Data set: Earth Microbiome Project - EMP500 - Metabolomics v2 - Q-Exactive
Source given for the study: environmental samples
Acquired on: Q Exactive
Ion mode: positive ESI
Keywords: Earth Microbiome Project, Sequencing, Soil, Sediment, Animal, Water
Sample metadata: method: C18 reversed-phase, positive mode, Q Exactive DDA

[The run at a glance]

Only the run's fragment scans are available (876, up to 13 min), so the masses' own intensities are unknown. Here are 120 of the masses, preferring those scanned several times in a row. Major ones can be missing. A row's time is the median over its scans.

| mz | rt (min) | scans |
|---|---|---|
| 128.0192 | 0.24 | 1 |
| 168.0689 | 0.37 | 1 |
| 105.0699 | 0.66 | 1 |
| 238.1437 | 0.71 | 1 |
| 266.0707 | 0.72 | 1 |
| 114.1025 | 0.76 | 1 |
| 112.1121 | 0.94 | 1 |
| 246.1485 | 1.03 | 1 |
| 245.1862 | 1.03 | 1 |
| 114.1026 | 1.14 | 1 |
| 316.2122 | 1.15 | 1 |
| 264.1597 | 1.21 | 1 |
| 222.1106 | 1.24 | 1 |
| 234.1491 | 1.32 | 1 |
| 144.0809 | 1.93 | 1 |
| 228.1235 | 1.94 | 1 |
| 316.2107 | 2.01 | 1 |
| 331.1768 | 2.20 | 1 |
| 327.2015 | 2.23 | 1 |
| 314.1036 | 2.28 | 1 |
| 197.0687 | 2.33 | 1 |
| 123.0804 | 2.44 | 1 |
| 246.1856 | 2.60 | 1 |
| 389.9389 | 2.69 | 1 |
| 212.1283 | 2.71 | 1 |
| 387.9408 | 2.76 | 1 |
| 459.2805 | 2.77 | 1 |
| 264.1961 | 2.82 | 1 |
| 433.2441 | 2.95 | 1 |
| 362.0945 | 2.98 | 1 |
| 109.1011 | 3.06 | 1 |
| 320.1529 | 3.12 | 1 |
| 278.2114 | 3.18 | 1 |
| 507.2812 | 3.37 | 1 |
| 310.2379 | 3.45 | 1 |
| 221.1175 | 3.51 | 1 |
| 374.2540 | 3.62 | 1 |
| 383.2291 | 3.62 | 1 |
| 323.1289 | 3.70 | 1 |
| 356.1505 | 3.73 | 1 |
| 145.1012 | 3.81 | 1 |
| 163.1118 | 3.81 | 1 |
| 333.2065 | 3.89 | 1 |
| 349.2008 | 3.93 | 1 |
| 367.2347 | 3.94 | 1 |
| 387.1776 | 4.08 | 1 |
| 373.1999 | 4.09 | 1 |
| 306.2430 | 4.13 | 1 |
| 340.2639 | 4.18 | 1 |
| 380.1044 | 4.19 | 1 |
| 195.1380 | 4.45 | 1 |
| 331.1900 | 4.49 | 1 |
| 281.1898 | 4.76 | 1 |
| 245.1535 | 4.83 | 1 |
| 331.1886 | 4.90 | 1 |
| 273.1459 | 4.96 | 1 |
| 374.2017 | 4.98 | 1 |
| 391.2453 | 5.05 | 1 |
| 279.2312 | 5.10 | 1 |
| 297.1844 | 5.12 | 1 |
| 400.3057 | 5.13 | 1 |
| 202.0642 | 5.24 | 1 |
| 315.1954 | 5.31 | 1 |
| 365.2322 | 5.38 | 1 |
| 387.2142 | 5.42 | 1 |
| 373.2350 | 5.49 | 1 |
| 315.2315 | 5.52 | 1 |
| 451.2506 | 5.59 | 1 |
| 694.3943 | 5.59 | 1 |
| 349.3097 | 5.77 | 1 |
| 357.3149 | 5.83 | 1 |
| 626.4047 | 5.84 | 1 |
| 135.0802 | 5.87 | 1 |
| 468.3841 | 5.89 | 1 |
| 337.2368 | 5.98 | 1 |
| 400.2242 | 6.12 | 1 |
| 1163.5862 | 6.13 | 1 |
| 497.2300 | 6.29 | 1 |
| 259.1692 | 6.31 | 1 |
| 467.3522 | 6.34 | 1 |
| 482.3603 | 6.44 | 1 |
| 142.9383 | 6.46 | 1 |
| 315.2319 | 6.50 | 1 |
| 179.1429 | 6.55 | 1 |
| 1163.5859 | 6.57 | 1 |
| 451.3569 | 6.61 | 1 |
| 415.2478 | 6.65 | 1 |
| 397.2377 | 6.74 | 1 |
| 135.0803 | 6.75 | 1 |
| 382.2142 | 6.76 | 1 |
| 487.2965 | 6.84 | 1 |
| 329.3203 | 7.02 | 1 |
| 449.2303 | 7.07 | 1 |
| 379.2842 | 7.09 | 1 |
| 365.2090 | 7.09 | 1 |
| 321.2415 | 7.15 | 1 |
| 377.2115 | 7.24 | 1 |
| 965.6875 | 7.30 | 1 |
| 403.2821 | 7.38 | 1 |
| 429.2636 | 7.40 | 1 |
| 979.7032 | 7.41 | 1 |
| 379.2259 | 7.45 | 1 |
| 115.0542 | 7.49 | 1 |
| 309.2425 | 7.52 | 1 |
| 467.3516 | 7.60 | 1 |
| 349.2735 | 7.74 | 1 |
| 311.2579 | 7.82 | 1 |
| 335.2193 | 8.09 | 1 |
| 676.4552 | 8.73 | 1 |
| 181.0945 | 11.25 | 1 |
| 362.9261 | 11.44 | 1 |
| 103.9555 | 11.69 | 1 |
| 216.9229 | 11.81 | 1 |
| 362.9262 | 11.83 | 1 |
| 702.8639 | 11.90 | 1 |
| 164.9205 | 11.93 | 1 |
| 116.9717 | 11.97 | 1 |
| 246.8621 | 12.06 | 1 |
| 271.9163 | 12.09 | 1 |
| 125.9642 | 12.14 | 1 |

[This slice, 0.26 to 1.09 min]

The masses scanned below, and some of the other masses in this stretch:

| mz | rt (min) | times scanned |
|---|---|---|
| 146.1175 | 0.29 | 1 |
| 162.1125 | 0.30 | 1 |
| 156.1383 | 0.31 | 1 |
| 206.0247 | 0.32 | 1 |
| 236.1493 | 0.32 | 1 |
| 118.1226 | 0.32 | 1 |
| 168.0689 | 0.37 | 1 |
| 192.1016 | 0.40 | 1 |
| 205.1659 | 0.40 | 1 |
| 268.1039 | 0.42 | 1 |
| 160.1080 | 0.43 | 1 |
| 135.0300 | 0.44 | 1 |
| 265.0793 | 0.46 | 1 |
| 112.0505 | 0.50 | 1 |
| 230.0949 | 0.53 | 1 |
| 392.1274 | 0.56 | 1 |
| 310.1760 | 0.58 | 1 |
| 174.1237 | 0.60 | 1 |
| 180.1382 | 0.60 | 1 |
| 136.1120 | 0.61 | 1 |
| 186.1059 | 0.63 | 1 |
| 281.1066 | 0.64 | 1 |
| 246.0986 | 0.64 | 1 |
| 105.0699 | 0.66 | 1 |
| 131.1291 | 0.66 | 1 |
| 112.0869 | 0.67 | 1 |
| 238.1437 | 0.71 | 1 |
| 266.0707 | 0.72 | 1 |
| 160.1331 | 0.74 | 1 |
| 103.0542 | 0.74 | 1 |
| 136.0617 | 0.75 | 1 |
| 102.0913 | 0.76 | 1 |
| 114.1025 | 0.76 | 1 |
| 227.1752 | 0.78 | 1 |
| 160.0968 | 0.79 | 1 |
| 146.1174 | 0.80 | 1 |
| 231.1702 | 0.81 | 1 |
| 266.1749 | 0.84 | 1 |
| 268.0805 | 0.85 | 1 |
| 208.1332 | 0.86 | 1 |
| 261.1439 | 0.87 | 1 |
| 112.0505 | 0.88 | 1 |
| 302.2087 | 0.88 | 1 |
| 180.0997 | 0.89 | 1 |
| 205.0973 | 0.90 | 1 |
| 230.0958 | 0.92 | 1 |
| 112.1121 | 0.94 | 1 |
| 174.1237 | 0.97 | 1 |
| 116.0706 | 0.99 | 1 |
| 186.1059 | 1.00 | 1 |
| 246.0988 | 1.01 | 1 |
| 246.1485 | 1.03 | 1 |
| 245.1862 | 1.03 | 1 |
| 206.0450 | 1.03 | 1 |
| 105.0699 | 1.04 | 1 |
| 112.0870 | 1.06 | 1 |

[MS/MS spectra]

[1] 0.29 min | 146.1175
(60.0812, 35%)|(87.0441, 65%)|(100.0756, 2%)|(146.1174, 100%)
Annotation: Composition C7H16NO2+; not identified further. Estimated probability 1.00.
Assigned peaks:
  m/z 60.0812 C3H10N+ (C4H6O2 lost)
  m/z 87.0441 C4H7O2+ (C3H9N lost)
  m/z 146.1174 C7H16NO2+ (precursor)

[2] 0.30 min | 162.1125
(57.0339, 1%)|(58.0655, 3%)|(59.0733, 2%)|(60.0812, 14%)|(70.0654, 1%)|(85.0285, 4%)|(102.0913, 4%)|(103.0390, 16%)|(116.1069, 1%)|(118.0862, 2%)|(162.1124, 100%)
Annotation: Composition C7H16NO3+; not identified further. Estimated probability 1.00. Class: Organonitrogen compounds.
Assigned peaks:
  m/z 58.0655 C3H8N+ (C4H8O3 lost)
  m/z 60.0812 C3H10N+ (C4H6O3 lost)
  m/z 70.0654 C4H8N+ (C3H8O3 lost)
  m/z 85.0285 C4H5O2+
  m/z 102.0913 C5H12NO+ (C2H4O2 lost)
  m/z 103.0390 C4H7O3+ (C3H9N lost)
  m/z 116.1069 C6H14NO+ (CH2O2 lost)
  m/z 118.0862 C5H12NO2+ (C2H4O lost)
  m/z 162.1124 C7H16NO3+ (precursor)

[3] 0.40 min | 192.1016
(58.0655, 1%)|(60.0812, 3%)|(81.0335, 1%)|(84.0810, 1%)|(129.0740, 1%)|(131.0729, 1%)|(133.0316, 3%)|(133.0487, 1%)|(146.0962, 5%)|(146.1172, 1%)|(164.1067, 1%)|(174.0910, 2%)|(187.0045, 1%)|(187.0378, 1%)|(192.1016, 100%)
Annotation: Composition C11H14NO2+; not identified further. Estimated probability 0.99.
Assigned peaks:
  m/z 58.0655 C3H8N+ (C8H6O2 lost)
  m/z 60.0812 C3H10N+ (C8H4O2 lost)
  m/z 81.0335 C5H5O+ (C6H9NO lost)
  m/z 84.0810 C5H10N+ (C6H4O2 lost)
  m/z 131.0729 C9H9N+•
  m/z 146.0962 C10H12N+ (CH2O2 lost)
  m/z 164.1067 C10H14NO+ (CO lost)
  m/z 174.0910 C11H12NO+ (H2O lost)
  m/z 192.1016 C11H14NO2+ (precursor)

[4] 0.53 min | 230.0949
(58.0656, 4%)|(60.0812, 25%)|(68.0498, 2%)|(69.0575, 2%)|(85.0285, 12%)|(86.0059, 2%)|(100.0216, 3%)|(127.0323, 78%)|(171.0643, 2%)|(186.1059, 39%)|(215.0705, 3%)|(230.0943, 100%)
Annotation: [M+H]+ of Ergothioneine (C9H15N3O2S); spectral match. C[N+](C)(C)C(Cc1c[nH]c(=S)[nH]1)C(=O)[O-].
Assigned peaks:
  m/z 60.0812 C3H10N+ protonated trimethylamine
  m/z 68.0498 C4H6N+ (C5H10N2O2S lost)
  m/z 86.0059 C3H4NS+ (C6H12N2O2 lost)
  m/z 100.0216 C4H6NS+ (C5H10N2O2 lost)
  m/z 127.0323 C5H7N2S+ (C4H9NO2 lost)
  m/z 186.1059 C8H16N3S+ (CO2 lost)
  m/z 230.0943 C9H16N3O2S+ (precursor)

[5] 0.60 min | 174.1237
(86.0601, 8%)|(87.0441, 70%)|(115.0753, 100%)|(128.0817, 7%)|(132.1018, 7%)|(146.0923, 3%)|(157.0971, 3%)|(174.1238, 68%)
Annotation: C7H16N3O2+; most likely C7H15N3O2 as [M+H]+. No structure assigned. Estimated probability 0.99. Class: Carboxylic acids and derivatives.
Candidates for C7H15N3O2 [M+H]+, with the chance of each:
  17% ethyl 4-(diaminomethylideneamino)butanoate, CCOC(=O)CCCNC(=N)N (in silico)
  83% none of these
Assigned peaks:
  m/z 86.0601 C4H8NO+ (C3H8N2O lost)
  m/z 87.0441 C4H7O2+ (C3H9N3 lost)
  m/z 115.0753 C6H11O2+ (CH5N3 lost)
  m/z 128.0817 C5H10N3O+ (C2H6O lost)
  m/z 132.1018 C6H14NO2+ (CH2N2 lost)
  m/z 174.1238 C7H16N3O2+ (precursor)

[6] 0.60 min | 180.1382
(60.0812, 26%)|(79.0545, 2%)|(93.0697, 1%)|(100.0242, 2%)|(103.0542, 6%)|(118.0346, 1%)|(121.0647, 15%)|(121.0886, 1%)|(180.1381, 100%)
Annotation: Composition C11H18NO+; not identified further. Estimated probability 1.00.
Assigned peaks:
  m/z 60.0812 C3H10N+ (C8H8O lost)
  m/z 79.0545 C6H7+ (C5H11NO lost)
  m/z 103.0542 C8H7+
  m/z 121.0647 C8H9O+ (C3H9N lost)
  m/z 180.1381 C11H18NO+ (precursor)

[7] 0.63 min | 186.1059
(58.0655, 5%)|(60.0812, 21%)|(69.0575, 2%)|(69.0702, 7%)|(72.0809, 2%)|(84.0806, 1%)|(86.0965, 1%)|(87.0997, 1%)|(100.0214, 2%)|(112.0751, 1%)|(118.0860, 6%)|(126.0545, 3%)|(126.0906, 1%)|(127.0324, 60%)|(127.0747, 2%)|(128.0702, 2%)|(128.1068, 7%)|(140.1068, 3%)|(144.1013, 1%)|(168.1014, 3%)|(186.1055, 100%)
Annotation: Composition C8H16N3S+; not identified further. Estimated probability 1.00.
Candidates for C8H16N3S [M]+, with the chance of each:
  26% C[N+](C)(C)CCc1c[nH]c(=S)[nH]1
  74% none of these
Assigned peaks:
  m/z 58.0655 C3H8N+ (C5H8N2S lost)
  m/z 60.0812 C3H10N+ (C5H6N2S lost)
  m/z 69.0702 C5H9+ (C3H7N3S lost)
  m/z 127.0324 C5H7N2S+ (C3H9N lost)
  m/z 186.1055 C8H16N3S+ (precursor)

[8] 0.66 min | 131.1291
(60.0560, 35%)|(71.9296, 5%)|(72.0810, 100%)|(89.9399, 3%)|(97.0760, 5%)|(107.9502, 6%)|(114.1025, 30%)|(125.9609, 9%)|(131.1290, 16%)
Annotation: C5H14N4, seen as [M+H]+; assigned to Agmatine, N=C(N)NCCCCN. Estimated probability 0.94.
Candidates for C5H14N4 [M+H]+, with the chance of each:
  94% Agmatine, N=C(N)NCCCCN
  6% none of these
Assigned peaks:
  m/z 72.0810 C4H10N+ (CH5N3 lost)
  m/z 114.1025 C5H12N3+ (NH3 lost)
  m/z 131.1290 C5H15N4+ (precursor)

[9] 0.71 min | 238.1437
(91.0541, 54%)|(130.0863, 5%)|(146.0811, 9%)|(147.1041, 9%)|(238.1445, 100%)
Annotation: C13H20NO3+; most likely C13H19NO3 as [M+H]+. No structure assigned. Estimated probability 0.93.
Candidates for C13H19NO3 [M+H]+, with the chance of each:
  12% ethyl 2-[benzyl(hydroxy)amino]-2-methylpropanoate, CCOC(=O)C(C)(C)N(O)Cc1ccccc1
  5% 1-(2-phenylmethoxyethyl)pyrrolidine-3,4-diol, OC1CN(CCOCc2ccccc2)CC1O
  83% none of these
Assigned peaks:
  m/z 91.0541 C7H7+ (C6H13NO3 lost)
  m/z 130.0863 C6H12NO2+ (C7H8O lost)
  m/z 146.0811 C6H12NO3+ (C7H8 lost)
  m/z 147.1041 C10H13N+•
  m/z 238.1445 C13H20NO3+ (precursor)

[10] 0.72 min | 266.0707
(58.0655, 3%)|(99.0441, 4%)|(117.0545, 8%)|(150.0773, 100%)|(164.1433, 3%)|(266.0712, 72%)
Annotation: Tentative composition C10H12N5O2S+. Estimated probability 0.54.
Assigned peaks:
  m/z 150.0773 C6H8N5+ (C4H4O2S lost)
  m/z 266.0712 C10H12N5O2S+ (precursor)

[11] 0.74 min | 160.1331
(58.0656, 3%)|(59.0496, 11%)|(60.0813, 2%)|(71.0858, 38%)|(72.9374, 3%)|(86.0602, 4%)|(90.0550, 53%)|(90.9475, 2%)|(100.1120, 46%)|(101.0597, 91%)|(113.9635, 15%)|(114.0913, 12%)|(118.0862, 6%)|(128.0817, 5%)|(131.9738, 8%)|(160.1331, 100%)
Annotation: Composition C8H18NO2+; not identified further. Estimated probability 1.00.
Assigned peaks:
  m/z 59.0496 C3H7O+ (C5H11NO lost)
  m/z 71.0858 C5H11+ (C3H7NO2 lost)
  m/z 86.0602 C4H8NO+ (C4H10O lost)
  m/z 90.0550 C3H8NO2+ (C5H10 lost)
  m/z 100.1120 C6H14N+ (C2H4O2 lost)
  m/z 101.0597 C5H9O2+ (C3H9N lost)
  m/z 114.0913 C6H12NO+ (C2H6O lost)
  m/z 118.0862 C5H12NO2+ (C3H6 lost)
  m/z 160.1331 C8H18NO2+ (precursor)

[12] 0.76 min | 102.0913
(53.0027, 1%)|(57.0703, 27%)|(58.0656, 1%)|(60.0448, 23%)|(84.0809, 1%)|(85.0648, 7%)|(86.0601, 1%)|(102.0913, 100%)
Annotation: Composition C5H12NO+; not identified further. Estimated probability 1.00.
Assigned peaks:
  m/z 57.0703 C4H9+ (CH3NO lost)
  m/z 60.0448 C2H6NO+ (C3H6 lost)
  m/z 85.0648 C5H9O+ (NH3 lost)
  m/z 102.0913 C5H12NO+ (precursor)

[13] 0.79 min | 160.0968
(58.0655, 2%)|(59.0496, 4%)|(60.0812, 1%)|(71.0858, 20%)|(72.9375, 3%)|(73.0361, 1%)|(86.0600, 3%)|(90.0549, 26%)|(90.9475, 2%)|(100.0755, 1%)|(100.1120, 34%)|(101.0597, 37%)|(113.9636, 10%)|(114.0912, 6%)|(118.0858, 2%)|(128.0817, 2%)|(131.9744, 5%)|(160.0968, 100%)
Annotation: C7H14NO3+; most likely C7H13NO3 as [M+H]+. No structure assigned. Estimated probability 0.95.
Assigned peaks:
  m/z 58.0655 C3H8N+ (C4H6O3 lost)
  m/z 59.0496 C3H7O+ (C4H7NO2 lost)
  m/z 71.0858 C5H11+ (C2H3NO3 lost)
  m/z 86.0600 C4H8NO+ (C3H6O2 lost)
  m/z 90.0549 C3H8NO2+ (C4H6O lost)
  m/z 101.0597 C5H9O2+ (C2H5NO lost)
  m/z 114.0912 C6H12NO+ (CH2O2 lost)
  m/z 118.0858 C5H12NO2+ (C2H2O lost)
  m/z 160.0968 C7H14NO3+ (precursor)

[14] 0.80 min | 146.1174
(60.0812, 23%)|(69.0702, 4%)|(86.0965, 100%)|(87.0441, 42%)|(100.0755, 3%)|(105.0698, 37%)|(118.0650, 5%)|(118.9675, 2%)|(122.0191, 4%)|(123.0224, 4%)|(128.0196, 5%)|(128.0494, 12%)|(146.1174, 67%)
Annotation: Composition C7H16NO2+; not identified further. Estimated probability 1.00.
Assigned peaks:
  m/z 60.0812 C3H10N+ (C4H6O2 lost)
  m/z 69.0702 C5H9+ (C2H7NO2 lost)
  m/z 86.0965 C5H12N+ (C2H4O2 lost)
  m/z 87.0441 C4H7O2+ (C3H9N lost)
  m/z 146.1174 C7H16NO2+ (precursor)

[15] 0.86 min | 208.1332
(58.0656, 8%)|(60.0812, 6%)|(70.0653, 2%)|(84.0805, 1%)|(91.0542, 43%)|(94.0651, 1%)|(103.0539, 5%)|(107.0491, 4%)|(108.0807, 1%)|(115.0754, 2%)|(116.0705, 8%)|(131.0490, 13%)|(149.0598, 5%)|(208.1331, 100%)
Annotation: Composition C12H18NO2+; not identified further. Estimated probability 1.00.
Assigned peaks:
  m/z 58.0656 C3H8N+ (C9H10O2 lost)
  m/z 60.0812 C3H10N+ (C9H8O2 lost)
  m/z 91.0542 C7H7+ (C5H11NO2 lost)
  m/z 103.0539 C8H7+ (C4H11NO2 lost)
  m/z 107.0491 C7H7O+ (C5H11NO lost)
  m/z 116.0705 C5H10NO2+ (C7H8 lost)
  m/z 131.0490 C9H7O+
  m/z 149.0598 C9H9O2+ (C3H9N lost)
  m/z 208.1331 C12H18NO2+ (precursor)

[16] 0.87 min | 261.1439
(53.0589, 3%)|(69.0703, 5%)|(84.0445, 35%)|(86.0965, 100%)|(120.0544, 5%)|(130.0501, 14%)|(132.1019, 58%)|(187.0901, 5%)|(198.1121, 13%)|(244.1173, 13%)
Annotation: C11H20N2O5, seen as [M+H]+. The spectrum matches gamma-Glutamylleucine, CC(C)CC(N=C(O)CCC(N)C(=O)O)C(=O)O (MSI level 2). Stereochemistry is not determined.
Assigned peaks:
  m/z 84.0445 C4H6NO+ (C7H15NO4 lost)
  m/z 86.0965 C5H12N+ (C6H9NO5 lost)
  m/z 130.0501 C5H8NO3+ (C6H13NO2 lost)
  m/z 132.1019 C6H14NO2+ (C5H7NO3 lost)
  m/z 198.1121 C10H16NO3+ (CH5NO2 lost)
  m/z 244.1173 C11H18NO5+ (NH3 lost)

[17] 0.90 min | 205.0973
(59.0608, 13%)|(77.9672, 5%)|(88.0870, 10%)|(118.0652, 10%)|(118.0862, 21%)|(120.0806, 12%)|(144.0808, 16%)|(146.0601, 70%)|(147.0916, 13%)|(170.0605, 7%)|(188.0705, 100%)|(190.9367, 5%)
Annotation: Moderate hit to Tryptophan, NC(Cc1c[nH]c2ccccc12)C(=O)O; C11H12N2O2 as [M+H]+. The formula is firmer than the structure. Could also be O=C(O)CNCc1c[nH]c2ccccc12.
Assigned peaks:
  m/z 118.0652 C8H8N+ (C3H5NO2 lost)
  m/z 144.0808 C10H10N+ (CH3NO2 lost)
  m/z 146.0601 C9H8NO+ (C2H5NO lost)
  m/z 170.0605 C11H8NO+ (H2O + NH3 lost)
  m/z 188.0705 C11H10NO2+ (NH3 lost)

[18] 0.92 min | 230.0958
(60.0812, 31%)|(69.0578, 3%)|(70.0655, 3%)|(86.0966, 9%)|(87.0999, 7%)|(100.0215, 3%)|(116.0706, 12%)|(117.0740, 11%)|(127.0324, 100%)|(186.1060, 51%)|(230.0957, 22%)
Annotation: Level 2: Ergothioneine | C9H15N3O2S | [M+H]+ | C[N+](C)(C)C(Cc1c[nH]c(=S)[nH]1)C(=O)[O-].
Assigned peaks:
  m/z 60.0812 C3H10N+ protonated trimethylamine
  m/z 100.0215 C4H6NS+ (C5H10N2O2 lost)
  m/z 127.0324 C5H7N2S+ (C4H9NO2 lost)
  m/z 186.1060 C8H16N3S+ (CO2 lost)
  m/z 230.0957 C9H16N3O2S+ (precursor)

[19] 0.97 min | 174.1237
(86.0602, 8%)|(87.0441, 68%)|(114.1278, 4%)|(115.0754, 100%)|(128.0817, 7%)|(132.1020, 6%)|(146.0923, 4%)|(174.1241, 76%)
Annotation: C7H16N3O2+; most likely C7H15N3O2 as [M+H]+. No structure assigned. Estimated probability 0.99. Class: Carboxylic acids and derivatives.
Candidates for C7H15N3O2 [M+H]+, with the chance of each:
  17% ethyl 4-(diaminomethylideneamino)butanoate, CCOC(=O)CCCNC(=N)N (in silico)
  83% none of these
Assigned peaks:
  m/z 86.0602 C4H8NO+ (C3H8N2O lost)
  m/z 87.0441 C4H7O2+ (C3H9N3 lost)
  m/z 115.0754 C6H11O2+ (CH5N3 lost)
  m/z 128.0817 C5H10N3O+ (C2H6O lost)
  m/z 132.1020 C6H14NO2+ (CH2N2 lost)
  m/z 174.1241 C7H16N3O2+ (precursor)

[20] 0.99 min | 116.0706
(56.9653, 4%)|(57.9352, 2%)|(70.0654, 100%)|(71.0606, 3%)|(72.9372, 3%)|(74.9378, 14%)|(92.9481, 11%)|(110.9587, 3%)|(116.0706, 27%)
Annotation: C5H9NO2, seen as [M+H]+; assigned to Proline, O=C(O)C1CCCN1. Estimated probability 0.96. Class: Carboxylic acids and derivatives.
Candidates for C5H9NO2 [M+H]+, with the chance of each:
  96% Proline, O=C(O)C1CCCN1
  4% none of these
Assigned peaks:
  m/z 70.0654 C4H8N+ pyrrolinium (proline/pyrrolidine immonium)
  m/z 116.0706 C5H10NO2+ (precursor)

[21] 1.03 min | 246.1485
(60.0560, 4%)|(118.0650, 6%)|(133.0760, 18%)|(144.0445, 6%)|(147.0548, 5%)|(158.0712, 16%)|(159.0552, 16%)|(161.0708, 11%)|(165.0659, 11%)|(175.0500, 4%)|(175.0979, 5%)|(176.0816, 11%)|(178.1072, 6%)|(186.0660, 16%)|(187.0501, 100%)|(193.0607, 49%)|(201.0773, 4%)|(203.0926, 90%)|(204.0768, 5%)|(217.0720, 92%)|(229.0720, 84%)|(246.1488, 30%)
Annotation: By mass alone: 118.0650 C8H8N+.

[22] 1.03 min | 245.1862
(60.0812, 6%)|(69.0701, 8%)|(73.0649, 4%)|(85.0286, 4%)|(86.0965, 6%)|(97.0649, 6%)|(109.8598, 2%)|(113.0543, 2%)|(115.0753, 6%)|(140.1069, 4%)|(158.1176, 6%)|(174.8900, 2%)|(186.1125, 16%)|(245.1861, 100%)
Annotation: Composition C12H25N2O3+; not identified further. Estimated probability 0.99.
Assigned peaks:
  m/z 60.0812 C3H10N+ (C9H15NO3 lost)
  m/z 69.0701 C5H9+ (C7H16N2O3 lost)
  m/z 73.0649 C4H9O+ (C8H16N2O2 lost)
  m/z 85.0286 C4H5O2+ (C8H20N2O lost)
  m/z 86.0965 C5H12N+ (C7H13NO3 lost)
  m/z 97.0649 C6H9O+ (C6H16N2O2 lost)
  m/z 115.0753 C6H11O2+ (C6H14N2O lost)
  m/z 140.1069 C8H14NO+ (C4H11NO2 lost)
  m/z 158.1176 C8H16NO2+ (C4H9NO lost)
  m/z 186.1125 C9H16NO3+ (C3H9N lost)
  m/z 245.1861 C12H25N2O3+ (precursor)

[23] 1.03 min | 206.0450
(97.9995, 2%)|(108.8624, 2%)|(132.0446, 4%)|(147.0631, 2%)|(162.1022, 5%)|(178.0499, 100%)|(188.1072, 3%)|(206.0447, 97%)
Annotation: Likely xanthurenic acid, O=C(O)c1cc(O)c2cccc(O)c2n1 (C10H7NO4, [M+H]+). Estimated probability 0.71.
Candidates for C10H7NO4 [M+H]+, with the chance of each:
  71% xanthurenic acid, O=C(O)c1cc(O)c2cccc(O)c2n1
  4% 6-hydroxykynurenic acid, O=C(O)c1cc(=O)c2cc(O)ccc2[nH]1
  25% none of these
Assigned peaks:
  m/z 178.0499 C9H8NO3+ (CO lost)
  m/z 206.0447 C10H8NO4+ (precursor)

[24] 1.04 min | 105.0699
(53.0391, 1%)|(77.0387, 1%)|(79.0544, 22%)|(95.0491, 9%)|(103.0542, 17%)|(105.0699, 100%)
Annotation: Composition C8H9+; not identified further.

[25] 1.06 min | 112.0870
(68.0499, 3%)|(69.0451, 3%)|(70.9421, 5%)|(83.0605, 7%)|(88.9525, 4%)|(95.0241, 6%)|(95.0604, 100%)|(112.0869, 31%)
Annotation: Likely Histamine, NCCc1c[nH]cn1 (C5H9N3, [M+H]+). Estimated probability 0.87. Class: Organonitrogen compounds.
Candidates for C5H9N3 [M+H]+, with the chance of each:
  87% Histamine, NCCc1c[nH]cn1
  13% none of these
Assigned peaks:
  m/z 83.0605 C4H7N2+ (CH3N lost)
  m/z 95.0604 C5H7N2+ (NH3 lost)
  m/z 112.0869 C5H10N3+ (precursor)

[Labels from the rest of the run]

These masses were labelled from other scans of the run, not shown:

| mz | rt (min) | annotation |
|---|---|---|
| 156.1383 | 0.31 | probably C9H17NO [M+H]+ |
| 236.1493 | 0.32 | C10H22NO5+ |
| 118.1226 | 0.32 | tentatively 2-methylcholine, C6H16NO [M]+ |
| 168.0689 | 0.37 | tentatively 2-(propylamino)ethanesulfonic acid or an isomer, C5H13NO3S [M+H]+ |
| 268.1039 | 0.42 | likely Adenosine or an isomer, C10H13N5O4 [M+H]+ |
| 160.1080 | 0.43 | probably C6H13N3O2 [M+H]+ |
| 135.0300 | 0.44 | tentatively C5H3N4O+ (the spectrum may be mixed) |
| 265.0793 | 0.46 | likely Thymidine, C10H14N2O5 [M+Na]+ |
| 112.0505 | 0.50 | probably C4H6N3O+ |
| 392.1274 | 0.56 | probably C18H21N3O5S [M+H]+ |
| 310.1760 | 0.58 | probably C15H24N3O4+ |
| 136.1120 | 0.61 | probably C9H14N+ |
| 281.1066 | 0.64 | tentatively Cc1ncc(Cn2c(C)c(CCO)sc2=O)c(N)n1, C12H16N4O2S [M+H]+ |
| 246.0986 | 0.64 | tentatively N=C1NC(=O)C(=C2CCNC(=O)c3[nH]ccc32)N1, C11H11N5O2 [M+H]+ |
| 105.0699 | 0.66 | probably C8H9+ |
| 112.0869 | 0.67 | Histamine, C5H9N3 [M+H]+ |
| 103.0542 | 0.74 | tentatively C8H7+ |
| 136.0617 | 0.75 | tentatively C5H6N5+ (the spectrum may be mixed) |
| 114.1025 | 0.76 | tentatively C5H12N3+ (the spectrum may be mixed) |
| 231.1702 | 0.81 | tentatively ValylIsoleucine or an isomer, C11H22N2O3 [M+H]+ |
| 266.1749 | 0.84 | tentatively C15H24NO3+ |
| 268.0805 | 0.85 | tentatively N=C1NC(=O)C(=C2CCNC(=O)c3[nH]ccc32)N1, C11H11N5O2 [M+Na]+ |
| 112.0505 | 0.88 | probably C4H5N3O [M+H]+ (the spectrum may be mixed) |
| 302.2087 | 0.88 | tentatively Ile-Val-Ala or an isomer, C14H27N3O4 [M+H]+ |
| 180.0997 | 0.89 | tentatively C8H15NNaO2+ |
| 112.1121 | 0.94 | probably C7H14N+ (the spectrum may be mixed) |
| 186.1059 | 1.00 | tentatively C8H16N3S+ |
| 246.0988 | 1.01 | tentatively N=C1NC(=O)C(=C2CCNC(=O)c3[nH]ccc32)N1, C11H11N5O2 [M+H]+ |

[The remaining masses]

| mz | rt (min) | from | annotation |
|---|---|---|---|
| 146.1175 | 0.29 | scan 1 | C7H16NO2+ |
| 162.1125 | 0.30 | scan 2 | C7H16NO3+ |
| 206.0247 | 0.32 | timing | probably [M+K]+ of the molecule that gives 168.0689 (tentatively 2-(propylamino)ethanesulfonic acid or an isomer) |
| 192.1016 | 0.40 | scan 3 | C11H14NO2+ |
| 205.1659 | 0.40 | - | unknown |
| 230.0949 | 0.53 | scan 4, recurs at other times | putatively Ergothioneine, C9H15N3O2S [M+H]+ (perhaps background, or a peak's tail) |
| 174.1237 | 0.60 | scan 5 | probably C7H15N3O2 [M+H]+ |
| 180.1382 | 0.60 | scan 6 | C11H18NO+ |
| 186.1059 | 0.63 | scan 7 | C8H16N3S+ |
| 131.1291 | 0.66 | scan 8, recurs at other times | Agmatine, C5H14N4 [M+H]+ (perhaps background, or a peak's tail) |
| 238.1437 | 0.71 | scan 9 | probably C13H19NO3 [M+H]+ |
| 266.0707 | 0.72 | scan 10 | tentatively C10H12N5O2S+ |
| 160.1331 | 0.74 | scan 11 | C8H18NO2+ |
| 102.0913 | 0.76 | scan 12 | C5H12NO+ |
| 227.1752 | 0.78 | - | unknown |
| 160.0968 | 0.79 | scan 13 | probably C7H13NO3 [M+H]+ |
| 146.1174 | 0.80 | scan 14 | C7H16NO2+ |
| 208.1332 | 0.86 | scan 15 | C12H18NO2+ |
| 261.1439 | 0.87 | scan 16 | putatively gamma-Glutamylleucine or an isomer, C11H20N2O5 [M+H]+ |
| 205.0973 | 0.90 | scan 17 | tentatively Tryptophan or an isomer, C11H12N2O2 [M+H]+ |
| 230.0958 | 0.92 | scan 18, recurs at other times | putatively Ergothioneine, C9H15N3O2S [M+H]+ (perhaps background, or a peak's tail) |
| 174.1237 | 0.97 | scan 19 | probably C7H15N3O2 [M+H]+ |
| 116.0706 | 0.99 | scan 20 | Proline, C5H9NO2 [M+H]+ |
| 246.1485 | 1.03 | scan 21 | unknown |
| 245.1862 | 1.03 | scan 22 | C12H25N2O3+ |
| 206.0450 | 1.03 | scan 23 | likely xanthurenic acid, C10H7NO4 [M+H]+ |
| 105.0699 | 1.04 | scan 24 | probably C8H9+ |
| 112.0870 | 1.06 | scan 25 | likely Histamine, C5H9N3 [M+H]+ |

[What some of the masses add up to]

- At 0.37 min, 2 masses probably come from one molecule, tentatively 2-(propylamino)ethanesulfonic acid or an isomer (C5H13NO3S): 168.0689 [M+H]+ and 206.0247 [M+K]+.